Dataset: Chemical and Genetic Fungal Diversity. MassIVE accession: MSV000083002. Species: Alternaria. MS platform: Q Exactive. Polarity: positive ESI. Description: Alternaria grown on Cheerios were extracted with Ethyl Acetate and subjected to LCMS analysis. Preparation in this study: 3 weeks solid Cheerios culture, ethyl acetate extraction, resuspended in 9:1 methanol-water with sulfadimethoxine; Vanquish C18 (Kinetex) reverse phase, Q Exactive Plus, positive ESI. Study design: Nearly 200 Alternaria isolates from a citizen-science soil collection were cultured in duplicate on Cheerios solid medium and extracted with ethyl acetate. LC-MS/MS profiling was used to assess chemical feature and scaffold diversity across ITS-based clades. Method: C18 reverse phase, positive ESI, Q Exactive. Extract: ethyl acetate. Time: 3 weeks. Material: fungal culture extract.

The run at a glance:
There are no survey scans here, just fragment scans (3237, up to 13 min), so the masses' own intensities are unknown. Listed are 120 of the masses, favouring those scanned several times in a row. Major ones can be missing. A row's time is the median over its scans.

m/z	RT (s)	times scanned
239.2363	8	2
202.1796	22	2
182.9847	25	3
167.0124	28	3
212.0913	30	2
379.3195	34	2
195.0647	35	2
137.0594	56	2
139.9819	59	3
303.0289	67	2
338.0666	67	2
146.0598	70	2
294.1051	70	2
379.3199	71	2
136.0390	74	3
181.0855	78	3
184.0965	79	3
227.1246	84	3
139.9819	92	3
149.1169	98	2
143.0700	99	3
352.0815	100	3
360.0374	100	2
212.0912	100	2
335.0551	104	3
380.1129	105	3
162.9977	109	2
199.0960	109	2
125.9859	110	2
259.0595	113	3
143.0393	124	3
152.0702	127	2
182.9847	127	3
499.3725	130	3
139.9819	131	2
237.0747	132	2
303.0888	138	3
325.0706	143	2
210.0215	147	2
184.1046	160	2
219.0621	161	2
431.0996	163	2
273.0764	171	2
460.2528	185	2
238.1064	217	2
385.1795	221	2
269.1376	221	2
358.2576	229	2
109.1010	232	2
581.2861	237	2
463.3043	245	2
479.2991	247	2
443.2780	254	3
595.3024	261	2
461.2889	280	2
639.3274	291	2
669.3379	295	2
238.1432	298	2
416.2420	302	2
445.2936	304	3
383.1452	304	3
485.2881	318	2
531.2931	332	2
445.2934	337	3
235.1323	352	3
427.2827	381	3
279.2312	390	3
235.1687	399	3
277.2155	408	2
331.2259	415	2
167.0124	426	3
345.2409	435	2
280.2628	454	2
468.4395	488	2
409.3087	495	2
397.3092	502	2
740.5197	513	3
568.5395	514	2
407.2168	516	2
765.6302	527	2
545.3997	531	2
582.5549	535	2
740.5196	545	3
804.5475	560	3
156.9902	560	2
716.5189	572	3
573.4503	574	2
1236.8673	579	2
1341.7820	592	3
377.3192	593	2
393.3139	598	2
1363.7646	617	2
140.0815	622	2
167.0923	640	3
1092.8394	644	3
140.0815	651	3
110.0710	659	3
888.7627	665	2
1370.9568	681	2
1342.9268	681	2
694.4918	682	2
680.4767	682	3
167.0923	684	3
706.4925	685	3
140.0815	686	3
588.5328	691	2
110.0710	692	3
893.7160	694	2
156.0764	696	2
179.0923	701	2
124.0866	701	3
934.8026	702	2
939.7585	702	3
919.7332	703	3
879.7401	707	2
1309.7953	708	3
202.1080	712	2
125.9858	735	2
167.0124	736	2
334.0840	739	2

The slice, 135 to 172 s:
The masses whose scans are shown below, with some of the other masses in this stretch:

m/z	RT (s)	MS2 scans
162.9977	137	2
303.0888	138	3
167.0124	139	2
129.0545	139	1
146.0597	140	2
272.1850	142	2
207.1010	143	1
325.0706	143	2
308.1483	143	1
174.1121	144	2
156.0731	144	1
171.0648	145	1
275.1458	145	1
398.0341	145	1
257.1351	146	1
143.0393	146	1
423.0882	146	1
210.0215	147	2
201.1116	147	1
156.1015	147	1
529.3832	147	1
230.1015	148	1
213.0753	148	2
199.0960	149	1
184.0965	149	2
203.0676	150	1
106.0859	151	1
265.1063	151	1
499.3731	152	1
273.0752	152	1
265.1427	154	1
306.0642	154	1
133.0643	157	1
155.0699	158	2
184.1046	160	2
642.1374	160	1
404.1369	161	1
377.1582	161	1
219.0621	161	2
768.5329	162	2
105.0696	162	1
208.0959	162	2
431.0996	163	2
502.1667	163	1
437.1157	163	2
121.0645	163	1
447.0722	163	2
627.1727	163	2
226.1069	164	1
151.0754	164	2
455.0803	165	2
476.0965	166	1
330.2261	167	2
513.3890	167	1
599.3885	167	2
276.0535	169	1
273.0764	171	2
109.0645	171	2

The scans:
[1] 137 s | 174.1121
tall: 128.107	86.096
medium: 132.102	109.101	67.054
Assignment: [M+H]+ of C8H15NO3; a weak lead is N-acetyl-l-leucine, CC(=O)NC(CC(C)C)C(=O)O or something close to it. (p = 0.63). Likely class: Carboxylic acids and derivatives.
Fragment ions:
132.102 C6H14NO2+ (C2H2O lost)
128.107 C7H14NO+ (CH2O2 lost)
86.096 C5H12N+ (C3H4O3 lost)
67.054 C5H7+

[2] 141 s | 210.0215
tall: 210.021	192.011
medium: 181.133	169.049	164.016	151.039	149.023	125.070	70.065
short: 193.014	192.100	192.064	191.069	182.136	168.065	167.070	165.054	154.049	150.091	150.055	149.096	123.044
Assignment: Ion C9H8NO3S+, likely [M+H]+ of C9H7NO3S; structure open. (p = 0.77).
Fragment ions:
210.021 C9H8NO3S+ precursor
192.011 C9H6NO2S+ (H2O lost)
164.016 C8H6NOS+ (CH2O2 lost)
151.039 C8H7O3+ (CHNS lost)
150.055 C8H8NO2+ (COS lost)
149.023 C8H5O3+ (CH3NS lost)
123.044 C7H7O2+ (C2HNOS lost)

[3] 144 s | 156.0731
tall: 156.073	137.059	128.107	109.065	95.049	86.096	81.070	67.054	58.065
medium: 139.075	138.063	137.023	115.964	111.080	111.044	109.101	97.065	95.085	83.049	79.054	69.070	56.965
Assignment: By mass alone: 95.085 C7H11+, 81.070 C6H9+, 79.054 C6H7+, 58.065 C3H8N+. Formula: undetermined. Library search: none.

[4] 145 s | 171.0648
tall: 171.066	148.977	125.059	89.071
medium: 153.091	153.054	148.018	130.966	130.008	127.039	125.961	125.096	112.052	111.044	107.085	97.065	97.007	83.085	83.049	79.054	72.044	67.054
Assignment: Ion C8H11O4+, likely [M+H]+ of C8H10O4; structure open.

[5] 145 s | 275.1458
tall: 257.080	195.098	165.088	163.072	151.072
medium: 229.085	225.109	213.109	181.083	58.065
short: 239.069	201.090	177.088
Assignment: Best ion formula, uncertain: C9H19N6O4+. (p = 0.61).
Fragment ions:
225.109 C8H13N6O2+
213.109 C7H13N6O2+ (C2H6O2 lost)
195.098 C7H11N6O+
181.083 C6H9N6O+
177.088 C7H9N6+
165.088 C6H9N6+
163.072 C6H7N6+
58.065 C3H8N+
Chance of each structure for C9H18N6O4 [M+H]+:
0.09 COCN(CO)c1nc(N)nc(N(CO)COC)n1 (in silico)
0.07 COCN(COC)c1nc(N)nc(N(CO)CO)n1
0.04 COCNc1nc(NCOC)nc(N(CO)CO)n1
0.80 none of these

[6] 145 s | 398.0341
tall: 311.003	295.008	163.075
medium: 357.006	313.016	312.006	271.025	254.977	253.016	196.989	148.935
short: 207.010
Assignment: Formula: undetermined. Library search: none.

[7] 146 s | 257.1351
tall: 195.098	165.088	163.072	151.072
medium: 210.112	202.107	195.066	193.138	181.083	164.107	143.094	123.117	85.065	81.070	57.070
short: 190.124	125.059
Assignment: By mass alone: 164.107 C10H14NO+, 85.065 C5H9O+, 81.070 C6H9+, 57.070 C4H9+. Formula: undetermined. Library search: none.

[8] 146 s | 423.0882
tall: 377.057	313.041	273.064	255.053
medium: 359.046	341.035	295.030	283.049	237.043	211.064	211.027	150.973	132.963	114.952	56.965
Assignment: Likely metal adduct ion. (p = 0.51)

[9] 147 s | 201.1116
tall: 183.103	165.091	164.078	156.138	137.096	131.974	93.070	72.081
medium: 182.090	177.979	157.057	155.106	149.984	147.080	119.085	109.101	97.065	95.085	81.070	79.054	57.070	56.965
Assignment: Best ion formula, uncertain: C10H17O4+.

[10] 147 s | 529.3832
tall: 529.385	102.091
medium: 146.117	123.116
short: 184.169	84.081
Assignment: Ion C28H53N2O7+, likely [M+H]+ of C28H52N2O7; structure open. (p = 0.94).
Fragment ions:
529.385 C28H53N2O7+ precursor
184.169 C11H22NO+
146.117 C7H16NO2+
123.116 C9H15+
102.091 C5H12NO+
84.081 C5H10N+

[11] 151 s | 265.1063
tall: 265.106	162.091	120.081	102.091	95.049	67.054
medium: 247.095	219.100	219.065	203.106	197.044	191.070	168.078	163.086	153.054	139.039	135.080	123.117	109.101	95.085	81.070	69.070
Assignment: Precursor loses H2O to 247.095, CH2O2 to 219.100, C2H6O to 219.065, C5H8 to 197.044. By mass alone: 153.054 C8H9O3+, 139.039 C7H7O3+, 135.080 C9H11O+, 123.117 C9H15+, 120.081 C8H10N+, 109.101 C8H13+, 102.091 C5H12NO+, 95.085 C7H11+, 95.049 C6H7O+, 81.070 C6H9+, 69.070 C5H9+, 67.054 C5H7+. Possible markers: 120.081 (phenylalanine immonium). Formula: undetermined. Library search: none.

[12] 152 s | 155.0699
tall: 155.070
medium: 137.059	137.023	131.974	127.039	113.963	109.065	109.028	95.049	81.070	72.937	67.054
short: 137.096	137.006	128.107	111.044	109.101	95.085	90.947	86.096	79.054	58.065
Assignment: Precursor loses H2O to 137.059, CH2O2 to 109.065, C2H6O to 109.028, C2H2O3 to 81.070. By mass alone: 137.059 C8H9O2+, 127.039 C6H7O3+, 111.044 C6H7O2+, 109.065 C7H9O+, 109.028 C6H5O2+, 95.085 C7H11+, 95.049 C6H7O+, 81.070 C6H9+, 79.054 C6H7+, 67.054 C5H7+. Formula: undetermined. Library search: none.

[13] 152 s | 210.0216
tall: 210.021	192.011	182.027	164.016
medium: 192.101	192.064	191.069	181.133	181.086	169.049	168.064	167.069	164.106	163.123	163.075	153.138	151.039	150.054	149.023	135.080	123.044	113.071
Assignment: Ion C9H8NO3S+, likely [M+H]+ of C9H7NO3S; structure open. (p = 0.77).
Fragment ions:
210.021 C9H8NO3S+ precursor
192.011 C9H6NO2S+ (H2O lost)
182.027 C8H8NO2S+ (CO lost)
164.016 C8H6NOS+ (CH2O2 lost)
151.039 C8H7O3+ (CHNS lost)
150.054 C8H8NO2+ (COS lost)
149.023 C8H5O3+ (CH3NS lost)
123.044 C7H7O2+ (C2HNOS lost)

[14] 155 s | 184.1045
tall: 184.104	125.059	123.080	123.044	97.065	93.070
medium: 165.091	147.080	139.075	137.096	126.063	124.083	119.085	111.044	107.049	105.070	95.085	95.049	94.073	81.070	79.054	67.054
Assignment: Ion C10H15O3+, likely [M+H]+ of C10H14O3; structure open. The selected precursor is its M+1 isotope peak. (p = 0.92)

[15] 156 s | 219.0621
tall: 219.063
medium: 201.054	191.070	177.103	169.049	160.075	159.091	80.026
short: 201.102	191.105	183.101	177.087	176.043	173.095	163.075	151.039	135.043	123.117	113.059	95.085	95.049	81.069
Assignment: Best ion formula, uncertain: C10H12NaO4+.

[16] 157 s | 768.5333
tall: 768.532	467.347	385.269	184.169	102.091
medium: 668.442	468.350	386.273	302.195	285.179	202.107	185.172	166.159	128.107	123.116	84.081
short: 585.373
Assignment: By mass alone: 166.159 C11H20N+, 128.107 C7H14NO+, 123.116 C9H15+, 102.091 C5H12NO+, 84.081 C5H10N+. Possible markers: 84.081 (lysine or pipecolate immonium). Formula: undetermined. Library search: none.

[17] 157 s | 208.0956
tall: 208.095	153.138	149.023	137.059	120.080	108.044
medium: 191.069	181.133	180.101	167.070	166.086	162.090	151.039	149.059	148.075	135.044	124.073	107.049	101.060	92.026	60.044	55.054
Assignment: Ion formula C11H14NO3+; adduct and structure open. A better scan would help confirm this. (p = 0.96).
Fragment ions:
208.095 C11H14NO3+ precursor
191.069 C11H11O3+ (NH3 lost)
180.101 C10H14NO2+ (CO lost)
167.070 C9H11O3+ (C2H3N lost)
166.086 C9H12NO2+ (C2H2O lost)
162.090 C10H12NO+ (CH2O2 lost)
151.039 C8H7O3+ (C3H7N lost)
149.059 C9H9O2+ (C2H5NO lost)
149.023 C8H5O3+ (C3H9N lost)
148.075 C9H10NO+ (C2H4O2 lost)
137.059 C8H9O2+ (C3H5NO lost)
135.044 C8H7O2+ (C3H7NO lost)
120.080 C8H10N+ (C3H4O3 lost)
108.044 C6H6NO+
107.049 C7H7O+
101.060 C5H9O2+
92.026 C6H4O+•
60.044 C2H6NO+
55.054 C4H7+

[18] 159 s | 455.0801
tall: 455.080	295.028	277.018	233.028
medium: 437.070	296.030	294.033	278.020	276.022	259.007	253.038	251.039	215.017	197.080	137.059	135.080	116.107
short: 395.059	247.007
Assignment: Precursor loses H2O to 437.070. By mass alone: 137.059 C8H9O2+, 135.080 C9H11O+, 116.107 C6H14NO+. Ranked ion formulas (unconfirmed): C13H20N4O12P+ 0.20. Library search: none.

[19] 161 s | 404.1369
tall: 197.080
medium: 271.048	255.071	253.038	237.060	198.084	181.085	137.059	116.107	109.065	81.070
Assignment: By mass alone: 137.059 C8H9O2+, 116.107 C6H14NO+, 109.065 C7H9O+, 81.070 C6H9+. Ranked ion formulas (unconfirmed): C17H26NO8S+ 0.10. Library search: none.

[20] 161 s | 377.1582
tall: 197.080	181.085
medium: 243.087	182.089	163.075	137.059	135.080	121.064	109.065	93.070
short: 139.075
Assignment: Ion C20H25O7+, likely [M+H]+ of C20H24O7; structure open. (p = 0.86).
Fragment ions:
197.080 C10H13O4+
181.085 C10H13O3+
163.075 C10H11O2+
139.075 C8H11O2+
137.059 C8H9O2+
135.080 C9H11O+
121.064 C8H9O+
109.065 C7H9O+
93.070 C7H9+

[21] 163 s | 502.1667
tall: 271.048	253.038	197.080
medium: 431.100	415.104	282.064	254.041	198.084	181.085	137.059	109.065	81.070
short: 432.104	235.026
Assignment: By mass alone: 137.059 C8H9O2+, 109.065 C7H9O+, 81.070 C6H9+. Formula: undetermined. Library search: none.

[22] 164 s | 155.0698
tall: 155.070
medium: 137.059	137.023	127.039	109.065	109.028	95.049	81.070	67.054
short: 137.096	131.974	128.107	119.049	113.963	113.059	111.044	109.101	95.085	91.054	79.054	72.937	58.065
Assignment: Ion C8H11O3+, likely [M+H]+ of C8H10O3; structure open. (p = 0.79).
Fragment ions:
155.070 C8H11O3+ precursor
137.059 C8H9O2+ (H2O lost)
127.039 C6H7O3+ (C2H4 lost)
119.049 C8H7O+ (2 H2O lost)
113.059 C6H9O2+ (C2H2O lost)
111.044 C6H7O2+ (C2H4O lost)
109.065 C7H9O+ (CH2O2 lost)
109.028 C6H5O2+ (C2H6O lost)
95.049 C6H7O+ (C2H4O2 lost)
91.054 C7H7+ (CH2O2 + H2O lost)
81.070 C6H9+ (C2H2O3 lost)
79.054 C6H7+ (C2H4O3 lost)
67.054 C5H7+ (C3H4O3 lost)

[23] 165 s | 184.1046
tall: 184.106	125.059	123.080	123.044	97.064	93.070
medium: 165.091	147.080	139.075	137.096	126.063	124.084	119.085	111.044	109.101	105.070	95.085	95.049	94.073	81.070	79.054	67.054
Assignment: Ion C10H15O3+, likely [M+H]+ of C10H14O3; structure open. The selected precursor is its M+1 isotope peak. (p = 0.92)

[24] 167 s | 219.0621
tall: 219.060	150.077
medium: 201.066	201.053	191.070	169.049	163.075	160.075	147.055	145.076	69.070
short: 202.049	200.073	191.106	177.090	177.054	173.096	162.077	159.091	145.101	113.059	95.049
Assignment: By mass alone: 169.049 C8H9O4+, 145.076 C9H9N2+, 113.059 C6H9O2+, 95.049 C6H7O+, 69.070 C5H9+. Formula: undetermined. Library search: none.

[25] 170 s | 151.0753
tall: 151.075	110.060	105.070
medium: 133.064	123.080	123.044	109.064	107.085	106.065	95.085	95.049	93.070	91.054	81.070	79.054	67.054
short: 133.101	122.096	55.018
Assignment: Ion formula C9H11O2+; adduct and structure open. (p = 1.00).
Fragment ions:
151.075 C9H11O2+ precursor
133.064 C9H9O+ (H2O lost)
123.080 C8H11O+ (CO lost)
123.044 C7H7O2+ (C2H4 lost)
109.064 C7H9O+ (C2H2O lost)
107.085 C8H11+ (CO2 lost)
105.070 C8H9+ (CH2O2 lost)
95.085 C7H11+ (C2O2 lost)
95.049 C6H7O+ (C3H4O lost)
93.070 C7H9+ (C2H2O2 lost)
91.054 C7H7+ (C2H4O2 lost)
81.070 C6H9+ (C3H2O2 lost)
79.054 C6H7+ (C3H4O2 lost)
67.054 C5H7+ (C4H4O2 lost)
55.018 C3H3O+ (C6H8O lost)

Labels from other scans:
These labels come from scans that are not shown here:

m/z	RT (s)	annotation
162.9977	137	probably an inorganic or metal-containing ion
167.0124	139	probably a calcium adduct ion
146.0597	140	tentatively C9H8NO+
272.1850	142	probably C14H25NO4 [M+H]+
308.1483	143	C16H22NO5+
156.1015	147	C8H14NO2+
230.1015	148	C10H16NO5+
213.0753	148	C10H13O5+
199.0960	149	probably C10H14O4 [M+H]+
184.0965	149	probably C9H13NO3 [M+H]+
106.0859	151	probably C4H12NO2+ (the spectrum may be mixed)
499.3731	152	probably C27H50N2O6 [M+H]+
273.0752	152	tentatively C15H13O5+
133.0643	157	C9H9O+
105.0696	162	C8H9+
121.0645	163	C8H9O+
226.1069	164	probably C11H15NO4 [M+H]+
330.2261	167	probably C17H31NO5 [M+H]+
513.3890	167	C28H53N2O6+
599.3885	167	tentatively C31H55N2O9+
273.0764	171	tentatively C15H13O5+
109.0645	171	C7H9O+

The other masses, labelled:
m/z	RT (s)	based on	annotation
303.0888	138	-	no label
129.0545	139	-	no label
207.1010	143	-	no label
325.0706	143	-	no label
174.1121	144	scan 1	tentatively N-acetyl-l-leucine or an isomer, C8H15NO3 [M+H]+
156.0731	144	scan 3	no label
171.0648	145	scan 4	probably C8H10O4 [M+H]+
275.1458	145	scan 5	tentatively C9H19N6O4+
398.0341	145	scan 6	no label
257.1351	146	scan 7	no label
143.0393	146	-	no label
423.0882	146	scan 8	probably a metal adduct ion
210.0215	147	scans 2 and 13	probably C9H7NO3S [M+H]+
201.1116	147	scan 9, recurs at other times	tentatively C10H17O4+ (perhaps background, or a peak's tail)
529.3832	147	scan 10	probably C28H52N2O7 [M+H]+
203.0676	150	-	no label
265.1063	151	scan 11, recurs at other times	no label (perhaps background, or a peak's tail)
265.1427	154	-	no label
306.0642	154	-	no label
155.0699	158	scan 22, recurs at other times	probably C8H10O3 [M+H]+ (perhaps background, or a peak's tail)
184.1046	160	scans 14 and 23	perhaps an isotope peak of C10H15O3+
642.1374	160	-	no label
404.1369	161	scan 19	no label
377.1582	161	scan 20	probably C20H24O7 [M+H]+
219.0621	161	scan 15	tentatively C10H12NaO4+
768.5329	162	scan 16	no label
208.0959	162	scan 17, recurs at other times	probably C11H14NO3+ (perhaps background, or a peak's tail)
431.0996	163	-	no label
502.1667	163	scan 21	no label
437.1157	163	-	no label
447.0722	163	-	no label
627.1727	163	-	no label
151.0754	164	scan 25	C9H11O2+
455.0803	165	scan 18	no label
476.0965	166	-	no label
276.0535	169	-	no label